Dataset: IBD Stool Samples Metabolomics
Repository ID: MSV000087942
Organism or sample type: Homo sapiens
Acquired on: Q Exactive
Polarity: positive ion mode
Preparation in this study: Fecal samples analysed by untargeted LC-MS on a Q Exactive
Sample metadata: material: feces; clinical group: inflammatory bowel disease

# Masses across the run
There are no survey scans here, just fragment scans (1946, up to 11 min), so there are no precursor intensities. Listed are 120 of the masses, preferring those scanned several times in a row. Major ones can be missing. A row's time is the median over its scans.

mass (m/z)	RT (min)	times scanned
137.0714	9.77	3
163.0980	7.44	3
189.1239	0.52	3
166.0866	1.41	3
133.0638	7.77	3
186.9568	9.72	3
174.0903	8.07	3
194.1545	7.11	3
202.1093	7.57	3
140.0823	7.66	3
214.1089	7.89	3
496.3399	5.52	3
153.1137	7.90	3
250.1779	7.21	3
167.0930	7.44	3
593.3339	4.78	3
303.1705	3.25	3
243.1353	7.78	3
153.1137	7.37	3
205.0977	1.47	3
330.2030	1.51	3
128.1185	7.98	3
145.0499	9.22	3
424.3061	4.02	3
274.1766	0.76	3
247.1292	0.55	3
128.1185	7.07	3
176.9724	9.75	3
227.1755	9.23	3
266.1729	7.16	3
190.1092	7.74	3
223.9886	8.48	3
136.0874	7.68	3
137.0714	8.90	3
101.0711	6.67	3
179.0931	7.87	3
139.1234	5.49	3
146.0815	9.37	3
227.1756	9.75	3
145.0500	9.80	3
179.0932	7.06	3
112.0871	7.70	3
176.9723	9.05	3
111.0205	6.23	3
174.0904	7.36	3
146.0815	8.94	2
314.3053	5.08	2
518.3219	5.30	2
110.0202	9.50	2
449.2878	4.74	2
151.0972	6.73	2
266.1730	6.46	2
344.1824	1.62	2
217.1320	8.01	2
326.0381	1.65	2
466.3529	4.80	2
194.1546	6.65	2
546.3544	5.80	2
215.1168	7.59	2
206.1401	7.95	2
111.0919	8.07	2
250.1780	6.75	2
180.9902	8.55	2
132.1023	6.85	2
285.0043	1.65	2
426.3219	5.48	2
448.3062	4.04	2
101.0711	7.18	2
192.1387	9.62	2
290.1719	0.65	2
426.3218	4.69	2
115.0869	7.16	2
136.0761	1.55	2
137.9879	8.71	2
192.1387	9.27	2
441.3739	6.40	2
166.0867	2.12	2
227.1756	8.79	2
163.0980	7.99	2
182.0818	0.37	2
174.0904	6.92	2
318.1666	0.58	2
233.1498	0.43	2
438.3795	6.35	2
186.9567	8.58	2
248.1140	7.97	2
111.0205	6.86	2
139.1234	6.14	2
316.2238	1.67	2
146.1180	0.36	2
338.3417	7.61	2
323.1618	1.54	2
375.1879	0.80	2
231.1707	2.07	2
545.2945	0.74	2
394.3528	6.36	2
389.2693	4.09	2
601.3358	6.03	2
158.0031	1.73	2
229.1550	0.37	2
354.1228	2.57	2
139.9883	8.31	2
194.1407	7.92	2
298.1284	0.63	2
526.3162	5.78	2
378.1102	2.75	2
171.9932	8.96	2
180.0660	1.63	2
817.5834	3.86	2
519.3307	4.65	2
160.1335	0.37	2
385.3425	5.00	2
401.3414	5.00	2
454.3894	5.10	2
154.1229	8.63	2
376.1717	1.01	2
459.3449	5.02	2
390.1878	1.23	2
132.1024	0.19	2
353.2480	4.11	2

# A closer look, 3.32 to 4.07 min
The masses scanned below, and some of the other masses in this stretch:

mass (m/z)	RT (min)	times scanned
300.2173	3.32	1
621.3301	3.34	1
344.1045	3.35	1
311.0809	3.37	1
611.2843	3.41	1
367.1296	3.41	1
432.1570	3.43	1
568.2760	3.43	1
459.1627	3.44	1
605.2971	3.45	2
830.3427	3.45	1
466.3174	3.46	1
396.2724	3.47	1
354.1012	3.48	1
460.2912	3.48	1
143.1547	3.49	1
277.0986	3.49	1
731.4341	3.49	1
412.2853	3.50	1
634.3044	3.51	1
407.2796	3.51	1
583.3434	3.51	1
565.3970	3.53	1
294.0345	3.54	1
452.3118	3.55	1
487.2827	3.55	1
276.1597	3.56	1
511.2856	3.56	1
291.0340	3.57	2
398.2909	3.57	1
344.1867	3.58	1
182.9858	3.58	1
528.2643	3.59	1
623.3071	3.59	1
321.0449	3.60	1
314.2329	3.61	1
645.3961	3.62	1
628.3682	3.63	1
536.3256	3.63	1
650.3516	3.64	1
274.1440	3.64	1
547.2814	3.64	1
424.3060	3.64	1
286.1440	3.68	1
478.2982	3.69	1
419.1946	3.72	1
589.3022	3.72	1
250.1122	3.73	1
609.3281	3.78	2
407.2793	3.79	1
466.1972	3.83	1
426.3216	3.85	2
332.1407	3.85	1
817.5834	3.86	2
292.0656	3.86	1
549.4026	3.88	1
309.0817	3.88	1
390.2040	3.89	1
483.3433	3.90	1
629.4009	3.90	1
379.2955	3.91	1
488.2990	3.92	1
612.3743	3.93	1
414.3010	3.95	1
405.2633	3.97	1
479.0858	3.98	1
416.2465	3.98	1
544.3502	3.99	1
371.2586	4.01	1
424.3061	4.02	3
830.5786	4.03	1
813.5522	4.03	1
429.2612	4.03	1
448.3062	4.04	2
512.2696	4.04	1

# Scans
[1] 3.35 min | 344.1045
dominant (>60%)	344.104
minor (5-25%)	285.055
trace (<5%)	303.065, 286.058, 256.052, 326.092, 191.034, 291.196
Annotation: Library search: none. Ranked ion formulas (unconfirmed): C18H19NO4P+ 0.82; C20H14N3O3+ 0.15. Top candidate: [M+H]+ of C18H18NO4P.

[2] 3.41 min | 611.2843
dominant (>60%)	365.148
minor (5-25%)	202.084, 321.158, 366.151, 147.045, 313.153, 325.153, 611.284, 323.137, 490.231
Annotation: Ion C33H40N4NaO6+, likely [M+Na]+ of C33H40N4O6; structure open.
Peak formulas, by exact mass:
611.284: C33H40N4NaO6+ (precursor)
490.231: C26H33N3NaO5+
325.153: C17H22N2NaO3+
321.158: C18H22N2NaO2+
313.153: C16H22N2NaO3+
202.084: C10H13NNaO2+
147.045: C9H7O2+
Candidates for C33H40N4O6 [M+Na]+, with the chance of each:
C=CC1=C(C)C(Cc2[nH]c(Cc3[nH]c(CC4NC(=O)C(C)=C4C=C)c(C)c3CCC(=O)O)c(CCC(=O)O)c2C)NC1=O: 46%
C=CC1=C(C)C(Cc2[nH]c(Cc3[nH]c(CC4NC(=O)C(C=C)=C4C)c(C)c3CCC(=O)O)c(CCC(=O)O)c2C)NC1=O (in silico): 4%
something else: 50%

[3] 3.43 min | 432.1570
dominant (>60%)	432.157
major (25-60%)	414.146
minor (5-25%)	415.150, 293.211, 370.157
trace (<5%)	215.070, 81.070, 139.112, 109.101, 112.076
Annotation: Tentatively O=C(O)CCC(=O)N1CCN(c2cc3c(cc2F)c(=O)c(C(=O)O)cn3C2CC2)CC1 (C21H22FN3O6, [M+H]+). A better scan would help confirm this.
Peak formulas, by exact mass:
432.157: C21H23FN3O6+ (precursor)
414.146: C21H21FN3O5+ loss of H2O
370.157: C20H21FN3O3+ loss of CH2O3
215.070: C13H11O3+
139.112: C9H15O+
112.076: C6H10NO+
109.101: C8H13+
81.070: C6H9+
Candidates for C21H22FN3O6 [M+H]+, with the chance of each:
O=C(O)CCC(=O)N1CCN(c2cc3c(cc2F)c(=O)c(C(=O)O)cn3C2CC2)CC1: 58%
something else: 42%

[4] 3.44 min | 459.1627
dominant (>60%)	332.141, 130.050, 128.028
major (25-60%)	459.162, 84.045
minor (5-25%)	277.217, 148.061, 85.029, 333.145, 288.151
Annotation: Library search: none. No formula scored well. By mass alone: 148.061 C5H10NO4+, 130.050 C5H8NO3+, 85.029 C4H5O2+, 84.045 C4H6NO+.

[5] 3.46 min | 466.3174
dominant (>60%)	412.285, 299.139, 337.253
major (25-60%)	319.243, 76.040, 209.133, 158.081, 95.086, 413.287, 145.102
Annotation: Tentatively glycocholic acid, CC(CCC(=O)NCC(=O)O)C1CCC2C3C(O)CC4CC(O)CCC4(C)C3CC(O)C12C (C26H43NO6, [M+H]+).
Peak formulas, by exact mass:
412.285: C26H38NO3+ loss of 3 H2O
337.253: C24H33O+
319.243: C24H31+
209.133: C16H17+
158.081: C7H12NO3+
145.102: C11H13+
95.086: C7H11+
76.040: C2H6NO2+
Candidates for C26H43NO6 [M+H]+, with the chance of each:
glycocholic acid, CC(CCC(=O)NCC(=O)O)C1CCC2C3C(O)CC4CC(O)CCC4(C)C3CC(O)C12C: 52%
CC(CCC(=O)NCC(=O)O)C1CCC2C3(O)CCC4CC(O)CCC4(C)C3CC(O)C12C: 7%
glycohyocholic acid, CC(CCC(=O)NCC(=O)O)C1CCC2C3C(O)C(O)C4CC(O)CCC4(C)C3CCC12C: 6%
something else: 35%

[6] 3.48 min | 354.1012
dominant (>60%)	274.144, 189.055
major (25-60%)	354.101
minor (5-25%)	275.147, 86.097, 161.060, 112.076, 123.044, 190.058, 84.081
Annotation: Ion C16H20NO6S+, likely [M+H]+ of C16H19NO6S; structure open.
Peak formulas, by exact mass:
354.101: C16H20NO6S+ (precursor)
274.144: C16H20NO3+ loss of SO3
189.055: C11H9O3+
161.060: C10H9O2+
123.044: C7H7O2+
112.076: C6H10NO+
86.097: C5H12N+
84.081: C5H10N+
Candidates for C16H19NO6S [M+H]+, with the chance of each:
O=C(C=CC=Cc1ccc(OS(=O)(=O)O)c(O)c1)N1CCCCC1 (in silico): 6%
O=C(C=CC=Cc1ccc(O)c(OS(=O)(=O)O)c1)N1CCCCC1 (in silico): 5%
something else: 89%

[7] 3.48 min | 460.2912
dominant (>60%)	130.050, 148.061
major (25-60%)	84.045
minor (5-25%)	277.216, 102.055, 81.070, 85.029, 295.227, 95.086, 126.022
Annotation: Ion C23H42NO8+, likely [M+H]+ of C23H41NO8; structure open.
Peak formulas, by exact mass:
295.227: C18H31O3+
277.216: C18H29O2+
148.061: C5H10NO4+
130.050: C5H8NO3+
102.055: C4H8NO2+
95.086: C7H11+
85.029: C4H5O2+
84.045: C4H6NO+
81.070: C6H9+

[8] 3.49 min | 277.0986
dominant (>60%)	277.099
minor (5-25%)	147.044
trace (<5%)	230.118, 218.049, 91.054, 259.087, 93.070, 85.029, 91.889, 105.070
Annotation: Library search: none. No formula scored well. Mass differences fit H2O to 259.087. By mass alone: 105.070 C8H9+, 93.070 C7H9+, 91.054 C7H7+, 85.029 C4H5O2+.

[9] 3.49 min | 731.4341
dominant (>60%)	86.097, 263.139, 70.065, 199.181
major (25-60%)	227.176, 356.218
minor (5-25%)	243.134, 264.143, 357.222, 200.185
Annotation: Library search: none. No formula scored well. By mass alone: 86.097 C5H12N+, 70.065 C4H8N+.

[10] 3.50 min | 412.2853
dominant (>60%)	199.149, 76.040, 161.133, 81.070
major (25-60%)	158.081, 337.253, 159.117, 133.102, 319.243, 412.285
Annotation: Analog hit: Glycoursodeoxycholic acid | CC(CCC(=O)NCC(=O)O)C1CCC2C3C(O)CC4CC(O)CCC4(C)C3CCC12C | [M+H-2H2O]+ | delta -2.0157 | -H2. That gives C26H38NO3+. The formula is firmer than the structure.
Peak formulas, by exact mass:
412.285: C26H38NO3+ (precursor)
337.253: C24H33O+ loss of C2H5NO2
319.243: C24H31+ loss of C2H7NO3
199.149: C15H19+
161.133: C12H17+
159.117: C12H15+
158.081: C7H12NO3+
133.102: C10H13+
81.070: C6H9+
76.040: C2H6NO2+

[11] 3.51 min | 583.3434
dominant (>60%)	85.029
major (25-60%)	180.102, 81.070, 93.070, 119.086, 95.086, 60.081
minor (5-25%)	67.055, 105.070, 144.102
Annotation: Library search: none. Ranked ion formulas (unconfirmed): C26H51N2O12+ 0.13. By mass alone: 144.102 C7H14NO2+, 119.086 C9H11+, 105.070 C8H9+, 95.086 C7H11+, 93.070 C7H9+, 85.029 C4H5O2+, 81.070 C6H9+, 67.055 C5H7+, 60.081 C3H10N+.

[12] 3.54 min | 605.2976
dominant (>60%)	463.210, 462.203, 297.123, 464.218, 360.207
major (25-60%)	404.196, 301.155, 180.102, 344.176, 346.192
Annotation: Ion C33H41N4O7+, likely [M+H]+ of C33H40N4O7; structure open. Likely class: Tetrapyrroles and derivatives.
Peak formulas, by exact mass:
464.218: C26H30N3O5+
463.210: C26H29N3O5+•
462.203: C26H28N3O5+
404.196: C21H28N2O6+•
360.207: C23H26N3O+
346.192: C22H24N3O+
344.176: C22H22N3O+
301.155: C17H21N2O3+
297.123: C17H17N2O3+
180.102: C10H14NO2+

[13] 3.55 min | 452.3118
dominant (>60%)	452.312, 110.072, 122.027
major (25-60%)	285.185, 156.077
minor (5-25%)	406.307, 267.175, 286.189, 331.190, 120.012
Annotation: The ion is C24H42N3O5+. A better scan would help confirm this.

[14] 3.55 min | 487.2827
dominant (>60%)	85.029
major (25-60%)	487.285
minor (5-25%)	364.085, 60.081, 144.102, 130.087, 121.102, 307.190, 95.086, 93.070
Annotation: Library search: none. No formula scored well. By mass alone: 144.102 C7H14NO2+, 130.087 C6H12NO2+, 121.102 C9H13+, 95.086 C7H11+, 93.070 C7H9+, 85.029 C4H5O2+, 60.081 C3H10N+.

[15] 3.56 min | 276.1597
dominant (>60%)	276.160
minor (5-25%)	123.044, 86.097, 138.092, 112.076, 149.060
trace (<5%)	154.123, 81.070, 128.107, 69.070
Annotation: Ion C16H22NO3+, likely [M+H]+ of C16H21NO3; structure open.
Peak formulas, by exact mass:
276.160: C16H22NO3+ (precursor)
154.123: C9H16NO+
149.060: C9H9O2+
138.092: C8H12NO+
128.107: C7H14NO+
123.044: C7H7O2+
112.076: C6H10NO+
86.097: C5H12N+
81.070: C6H9+
69.070: C5H9+
Candidates for C16H21NO3 [M+H]+, with the chance of each:
O=C(C=CCCc1ccc(O)c(O)c1)N1CCCCC1 (in silico): 18%
something else: 82%

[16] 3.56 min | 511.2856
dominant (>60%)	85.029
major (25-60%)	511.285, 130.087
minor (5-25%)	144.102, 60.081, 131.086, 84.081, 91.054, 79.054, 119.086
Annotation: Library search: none. Ranked ion formulas (unconfirmed): C22H43N2O11+ 0.16. By mass alone: 144.102 C7H14NO2+, 131.086 C10H11+, 130.087 C6H12NO2+, 119.086 C9H11+, 91.054 C7H7+, 85.029 C4H5O2+, 84.081 C5H10N+, 79.054 C6H7+, 60.081 C3H10N+.

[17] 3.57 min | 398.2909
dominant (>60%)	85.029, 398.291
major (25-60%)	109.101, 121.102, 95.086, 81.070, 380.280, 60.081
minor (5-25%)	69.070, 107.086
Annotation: Level 3: CAR 15:2;O | C22H39NO5 | [M+H]+.
Peak formulas, by exact mass:
398.291: C22H40NO5+ (precursor)
380.280: C22H38NO4+ loss of H2O
121.102: C9H13+
109.101: C8H13+
107.086: C8H11+
95.086: C7H11+
85.029: C4H5O2+
81.070: C6H9+
69.070: C5H9+
60.081: C3H10N+

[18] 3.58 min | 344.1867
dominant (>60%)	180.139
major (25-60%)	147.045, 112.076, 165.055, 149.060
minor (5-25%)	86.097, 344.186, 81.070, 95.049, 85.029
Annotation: The ion is C20H26NO4+. A better scan would help confirm this.
Peak formulas, by exact mass:
344.186: C20H26NO4+ (precursor)
180.139: C11H18NO+
165.055: C9H9O3+
149.060: C9H9O2+
147.045: C9H7O2+
112.076: C6H10NO+
95.049: C6H7O+
86.097: C5H12N+
85.029: C4H5O2+
81.070: C6H9+

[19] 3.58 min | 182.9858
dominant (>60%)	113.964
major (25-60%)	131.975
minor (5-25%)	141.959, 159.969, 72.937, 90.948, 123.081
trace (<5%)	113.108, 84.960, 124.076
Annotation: Reads as inorganic or metal-containing ion.

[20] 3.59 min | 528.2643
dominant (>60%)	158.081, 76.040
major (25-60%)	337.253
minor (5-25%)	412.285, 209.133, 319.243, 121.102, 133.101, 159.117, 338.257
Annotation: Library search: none. No formula scored well. By mass alone: 159.117 C12H15+, 158.081 C7H12NO3+, 133.101 C10H13+, 121.102 C9H13+, 76.040 C2H6NO2+.

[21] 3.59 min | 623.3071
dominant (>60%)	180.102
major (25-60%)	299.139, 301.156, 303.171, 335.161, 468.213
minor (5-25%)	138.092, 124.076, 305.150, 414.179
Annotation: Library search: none. No formula scored well. By mass alone: 138.092 C8H12NO+, 124.076 C7H10NO+.

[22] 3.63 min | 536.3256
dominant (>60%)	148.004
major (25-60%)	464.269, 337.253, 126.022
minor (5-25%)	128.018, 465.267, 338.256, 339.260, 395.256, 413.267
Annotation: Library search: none. No formula scored well.

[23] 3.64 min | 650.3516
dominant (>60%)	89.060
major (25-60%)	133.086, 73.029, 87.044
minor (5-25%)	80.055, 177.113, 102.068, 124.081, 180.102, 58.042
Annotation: Ion C32H53NNaO11+, likely [M+Na]+ of C32H53NO11; structure open. Another ion of the same compound would help confirm this.
Peak formulas, by exact mass:
180.102: C10H14NO2+
177.113: C8H17O4+
133.086: C6H13O3+
89.060: C4H9O2+
87.044: C4H7O2+
73.029: C3H5O2+

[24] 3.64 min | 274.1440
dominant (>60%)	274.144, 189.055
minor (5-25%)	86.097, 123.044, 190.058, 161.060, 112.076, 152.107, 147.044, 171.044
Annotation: The ion is C16H20NO3+. Likely class: Piperidines.
Peak formulas, by exact mass:
274.144: C16H20NO3+ (precursor)
189.055: C11H9O3+ loss of C5H11N
171.044: C11H7O2+
161.060: C10H9O2+
152.107: C9H14NO+
147.044: C9H7O2+
123.044: C7H7O2+
112.076: C6H10NO+
86.097: C5H12N+

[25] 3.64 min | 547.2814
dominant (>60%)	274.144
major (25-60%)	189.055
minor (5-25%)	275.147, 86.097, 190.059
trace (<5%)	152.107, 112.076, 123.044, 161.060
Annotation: The ion is C32H39N2O6+.
Peak formulas, by exact mass:
274.144: C16H20NO3+
189.055: C11H9O3+
86.097: C5H12N+

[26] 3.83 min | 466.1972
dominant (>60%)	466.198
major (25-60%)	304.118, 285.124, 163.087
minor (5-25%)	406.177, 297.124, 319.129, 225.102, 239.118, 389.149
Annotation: Ion C25H28N3O6+, likely [M+H]+ of C25H27N3O6; structure open. Likely class: Tetrapyrroles and derivatives.
Peak formulas, by exact mass:
466.198: C25H28N3O6+ (precursor)
406.177: C23H24N3O4+ loss of C2H4O2
389.149: C23H21N2O4+ loss of C2H7NO2
319.129: C16H19N2O5+
304.118: C16H18NO5+
297.124: C17H17N2O3+
285.124: C16H17N2O3+
239.118: C15H15N2O+
225.102: C14H13N2O+
163.087: C9H11N2O+
Candidates for C25H27N3O6 [M+H]+, with the chance of each:
Uroerythrin, C=CC1=C(C)C(=O)N=C1C=c1[nH]c(=Cc2[nH]c(O)c(C)c2CCC(=O)O)c(CCC(=O)O)c1C: 29%
C=CC1=C(C)C(=Cc2[nH]c(C=C3NC(=O)C(C)=C3CCC(=O)O)c(CCC(=O)O)c2C)NC1=O: 25%
something else: 46%

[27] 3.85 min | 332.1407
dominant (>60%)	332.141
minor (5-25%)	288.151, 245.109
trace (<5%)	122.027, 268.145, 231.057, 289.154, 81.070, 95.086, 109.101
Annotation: Ion C17H19FN3O3+, likely [M+H]+ of C17H18FN3O3; structure open.
Peak formulas, by exact mass:
332.141: C17H19FN3O3+ (precursor)
288.151: C16H19FN3O+ loss of CO2
268.145: C16H18N3O+ loss of CHFO2
231.057: C12H8FN2O2+
122.027: C6H3FN2+•
109.101: C8H13+
95.086: C7H11+
81.070: C6H9+

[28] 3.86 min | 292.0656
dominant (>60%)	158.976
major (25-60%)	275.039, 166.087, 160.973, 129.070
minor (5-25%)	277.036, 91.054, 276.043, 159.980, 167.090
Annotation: The ion is C16H16Cl2N+.
Peak formulas, by exact mass:
275.039: C16H13Cl2+ loss of NH3
158.976: C7H5Cl2+
129.070: C10H9+
91.054: C7H7+

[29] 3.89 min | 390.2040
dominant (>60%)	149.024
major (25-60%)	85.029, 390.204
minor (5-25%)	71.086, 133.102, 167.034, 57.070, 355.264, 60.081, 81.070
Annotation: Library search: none. Ranked ion formulas (unconfirmed): C18H33NO6P+ 0.15. By mass alone: 133.102 C10H13+, 85.029 C4H5O2+, 81.070 C6H9+, 71.086 C5H11+, 60.081 C3H10N+, 57.070 C4H9+.

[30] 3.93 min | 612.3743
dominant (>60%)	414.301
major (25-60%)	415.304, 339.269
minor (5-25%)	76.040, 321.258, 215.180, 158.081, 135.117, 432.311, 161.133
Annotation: [M+H]+ of C32H53NO10; a weak lead is CC(CCC(=O)NCC(=O)O)C1CCC2C3CCC4CC(OC5OC(CO)C(O)C(O)C5O)CCC4(C)C3CC(O)C12C or something close to it.
Peak formulas, by exact mass:
432.311: C26H42NO4+
414.301: C26H40NO3+
339.269: C24H35O+
321.258: C24H33+
215.180: C16H23+
161.133: C12H17+
158.081: C7H12NO3+
135.117: C10H15+
76.040: C2H6NO2+
Candidates for C32H53NO10 [M+H]+, with the chance of each:
CC(CCC(=O)NCC(=O)O)C1CCC2C3CCC4CC(OC5OC(CO)C(O)C(O)C5O)CCC4(C)C3CC(O)C12C: 33%
something else: 67%

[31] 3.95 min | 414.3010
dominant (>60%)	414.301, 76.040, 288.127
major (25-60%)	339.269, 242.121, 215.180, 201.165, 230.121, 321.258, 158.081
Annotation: The ion is C26H40NO3+.
Peak formulas, by exact mass:
414.301: C26H40NO3+ (precursor)
339.269: C24H35O+ loss of C2H5NO2
321.258: C24H33+ loss of C2H7NO3
215.180: C16H23+
201.165: C15H21+
158.081: C7H12NO3+
76.040: C2H6NO2+

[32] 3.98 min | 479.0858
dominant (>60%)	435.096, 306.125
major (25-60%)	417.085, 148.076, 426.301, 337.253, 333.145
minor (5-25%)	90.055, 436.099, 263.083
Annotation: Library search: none. No formula scored well. Mass differences fit CO2 to 435.096. By mass alone: 90.055 C3H8NO2+.

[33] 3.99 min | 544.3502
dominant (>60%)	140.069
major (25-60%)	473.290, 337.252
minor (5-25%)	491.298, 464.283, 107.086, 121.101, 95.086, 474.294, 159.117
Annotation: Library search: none. No formula scored well. By mass alone: 159.117 C12H15+, 121.101 C9H13+, 107.086 C8H11+, 95.086 C7H11+.

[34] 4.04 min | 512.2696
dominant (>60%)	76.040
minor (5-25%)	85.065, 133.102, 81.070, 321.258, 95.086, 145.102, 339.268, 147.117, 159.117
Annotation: Ion C26H42NO7S+, likely [M+H]+ of C26H41NO7S; structure open. Likely class: Steroids and steroid derivatives.
Peak formulas, by exact mass:
339.268: C24H35O+
321.258: C24H33+
159.117: C12H15+
147.117: C11H15+
145.102: C11H13+
133.102: C10H13+
95.086: C7H11+
85.065: C5H9O+
81.070: C6H9+
76.040: C2H6NO2+
Candidates, with the chance of each:
CC(CCC(=O)NCC(=O)O)C1CCC2C3CC=C4CC(OS(=O)(=O)O)CCC4(C)C3CCC12C as [M+H]+: 27%
CC(CCC(=O)NCC(=O)O)C1CCC2C3C(O)CC4CC(OS(=O)(=O)O)CCC4(C)C3CCC12C as [M+H-H2O]+: 5%
something else: 68%

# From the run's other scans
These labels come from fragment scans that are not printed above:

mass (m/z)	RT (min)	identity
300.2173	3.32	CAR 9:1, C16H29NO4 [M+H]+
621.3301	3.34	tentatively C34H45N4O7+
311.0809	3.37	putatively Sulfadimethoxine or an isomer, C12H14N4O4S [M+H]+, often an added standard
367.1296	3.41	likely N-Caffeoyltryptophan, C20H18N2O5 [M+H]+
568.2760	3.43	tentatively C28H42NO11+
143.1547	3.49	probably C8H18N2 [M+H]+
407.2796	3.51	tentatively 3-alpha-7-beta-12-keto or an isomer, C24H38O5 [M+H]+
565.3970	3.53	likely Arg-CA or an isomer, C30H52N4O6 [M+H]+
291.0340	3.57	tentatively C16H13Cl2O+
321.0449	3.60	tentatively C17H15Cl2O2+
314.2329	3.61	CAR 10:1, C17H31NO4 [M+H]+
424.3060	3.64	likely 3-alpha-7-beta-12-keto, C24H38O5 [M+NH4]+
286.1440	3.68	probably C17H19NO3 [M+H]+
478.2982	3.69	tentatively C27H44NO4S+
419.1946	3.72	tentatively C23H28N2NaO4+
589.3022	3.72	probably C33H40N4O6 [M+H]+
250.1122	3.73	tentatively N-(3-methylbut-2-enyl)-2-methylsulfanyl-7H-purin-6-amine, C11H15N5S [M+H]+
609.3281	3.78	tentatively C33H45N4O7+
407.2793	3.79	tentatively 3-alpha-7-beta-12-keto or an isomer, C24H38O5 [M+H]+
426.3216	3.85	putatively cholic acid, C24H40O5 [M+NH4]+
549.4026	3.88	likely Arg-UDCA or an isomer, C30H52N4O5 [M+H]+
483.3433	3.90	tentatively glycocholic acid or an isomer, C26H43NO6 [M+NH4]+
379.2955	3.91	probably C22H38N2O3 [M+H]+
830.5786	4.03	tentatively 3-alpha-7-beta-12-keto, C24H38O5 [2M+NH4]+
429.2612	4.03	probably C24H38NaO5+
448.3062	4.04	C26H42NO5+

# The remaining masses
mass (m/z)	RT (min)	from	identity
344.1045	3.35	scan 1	no label
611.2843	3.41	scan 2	probably C33H40N4O6 [M+Na]+
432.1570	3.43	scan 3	tentatively O=C(O)CCC(=O)N1CCN(c2cc3c(cc2F)c(=O)c(C(=O)O)cn3C2CC2)CC1, C21H22FN3O6 [M+H]+
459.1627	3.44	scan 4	no label
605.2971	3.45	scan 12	probably C33H40N4O7 [M+H]+
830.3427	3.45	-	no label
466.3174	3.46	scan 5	tentatively glycocholic acid, C26H43NO6 [M+H]+
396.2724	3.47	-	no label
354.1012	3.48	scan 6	probably C16H19NO6S [M+H]+
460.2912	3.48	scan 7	probably C23H41NO8 [M+H]+
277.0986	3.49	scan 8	no label
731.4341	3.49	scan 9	no label
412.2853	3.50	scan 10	C26H38NO3+
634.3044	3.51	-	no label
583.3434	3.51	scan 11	no label
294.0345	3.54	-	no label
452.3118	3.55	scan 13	probably C24H42N3O5+
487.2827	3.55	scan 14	no label
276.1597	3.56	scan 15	probably C16H21NO3 [M+H]+
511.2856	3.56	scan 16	no label
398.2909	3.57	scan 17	CAR 15:2;O, C22H39NO5 [M+H]+
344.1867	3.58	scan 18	probably C20H26NO4+
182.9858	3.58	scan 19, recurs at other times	probably an inorganic or metal-containing ion (perhaps background, or a peak's tail)
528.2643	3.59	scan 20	no label
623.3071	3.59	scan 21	no label
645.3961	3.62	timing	probably [M+NH4]+ of the molecule that gives 650.3516 (C32H53NO11)
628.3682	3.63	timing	probably [M+H]+ of the molecule that gives 650.3516 (C32H53NO11)
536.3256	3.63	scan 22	no label
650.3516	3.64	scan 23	probably C32H53NO11 [M+Na]+
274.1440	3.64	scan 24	C16H20NO3+
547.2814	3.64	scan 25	C32H39N2O6+
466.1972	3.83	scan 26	probably C25H27N3O6 [M+H]+
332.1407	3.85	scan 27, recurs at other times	probably C17H18FN3O3 [M+H]+ (perhaps background, or a peak's tail)
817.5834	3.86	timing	probably [2M+H]+ of the molecule that gives 426.3216 (putatively cholic acid)
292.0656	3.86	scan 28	C16H16Cl2N+
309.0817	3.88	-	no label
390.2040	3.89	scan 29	no label
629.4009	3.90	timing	probably [M+NH4]+ of the molecule that gives 612.3743 (C32H53NO10)
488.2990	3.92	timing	probably [M+Na]+ of the molecule that gives 483.3433 (tentatively glycocholic acid or an isomer)
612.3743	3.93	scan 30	tentatively CC(CCC(=O)NCC(=O)O)C1CCC2C3CCC4CC(OC5OC(CO)C(O)C(O)C5O)CCC4(C)C3CC(O)C12C or an isomer, C32H53NO10 [M+H]+
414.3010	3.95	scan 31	C26H40NO3+
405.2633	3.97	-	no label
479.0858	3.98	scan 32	no label
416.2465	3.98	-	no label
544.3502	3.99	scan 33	no label
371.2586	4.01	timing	probably [M+H-2H2O]+ of the molecule that gives 830.5786 (tentatively 3-alpha-7-beta-12-keto)
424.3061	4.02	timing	probably [M+NH4]+ of the molecule that gives 830.5786 (tentatively 3-alpha-7-beta-12-keto)
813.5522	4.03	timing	probably [2M+H]+ of the molecule that gives 830.5786 (tentatively 3-alpha-7-beta-12-keto)
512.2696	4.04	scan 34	probably C26H41NO7S [M+H]+

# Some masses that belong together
- At 3.64 min, 3 masses probably come from one molecule, C32H53NO11: 650.3516 [M+Na]+, 628.3682 [M+H]+ and 645.3961 [M+NH4]+.
- At 3.85 min, 2 masses probably come from one molecule, putatively cholic acid (C24H40O5): 426.3216 [M+NH4]+ and 817.5834 [2M+H]+.
- At 3.90 min, 2 masses probably come from one molecule, tentatively glycocholic acid or an isomer (C26H43NO6): 483.3433 [M+NH4]+ and 488.2990 [M+Na]+.
- At 3.93 min, 2 masses probably come from one molecule, tentatively CC(CCC(=O)NCC(=O)O)C1CCC2C3CCC4CC(OC5OC(CO)C(O)C(O)C5O)CCC4(C)C3CC(O)C12C or an isomer (C32H53NO10): 612.3743 [M+H]+ and 629.4009 [M+NH4]+.
- At 4.03 min, 4 masses probably come from one molecule, tentatively 3-alpha-7-beta-12-keto (C24H38O5): 830.5786 [2M+NH4]+, 424.3061 [M+NH4]+, 371.2586 [M+H-2H2O]+ and 813.5522 [2M+H]+.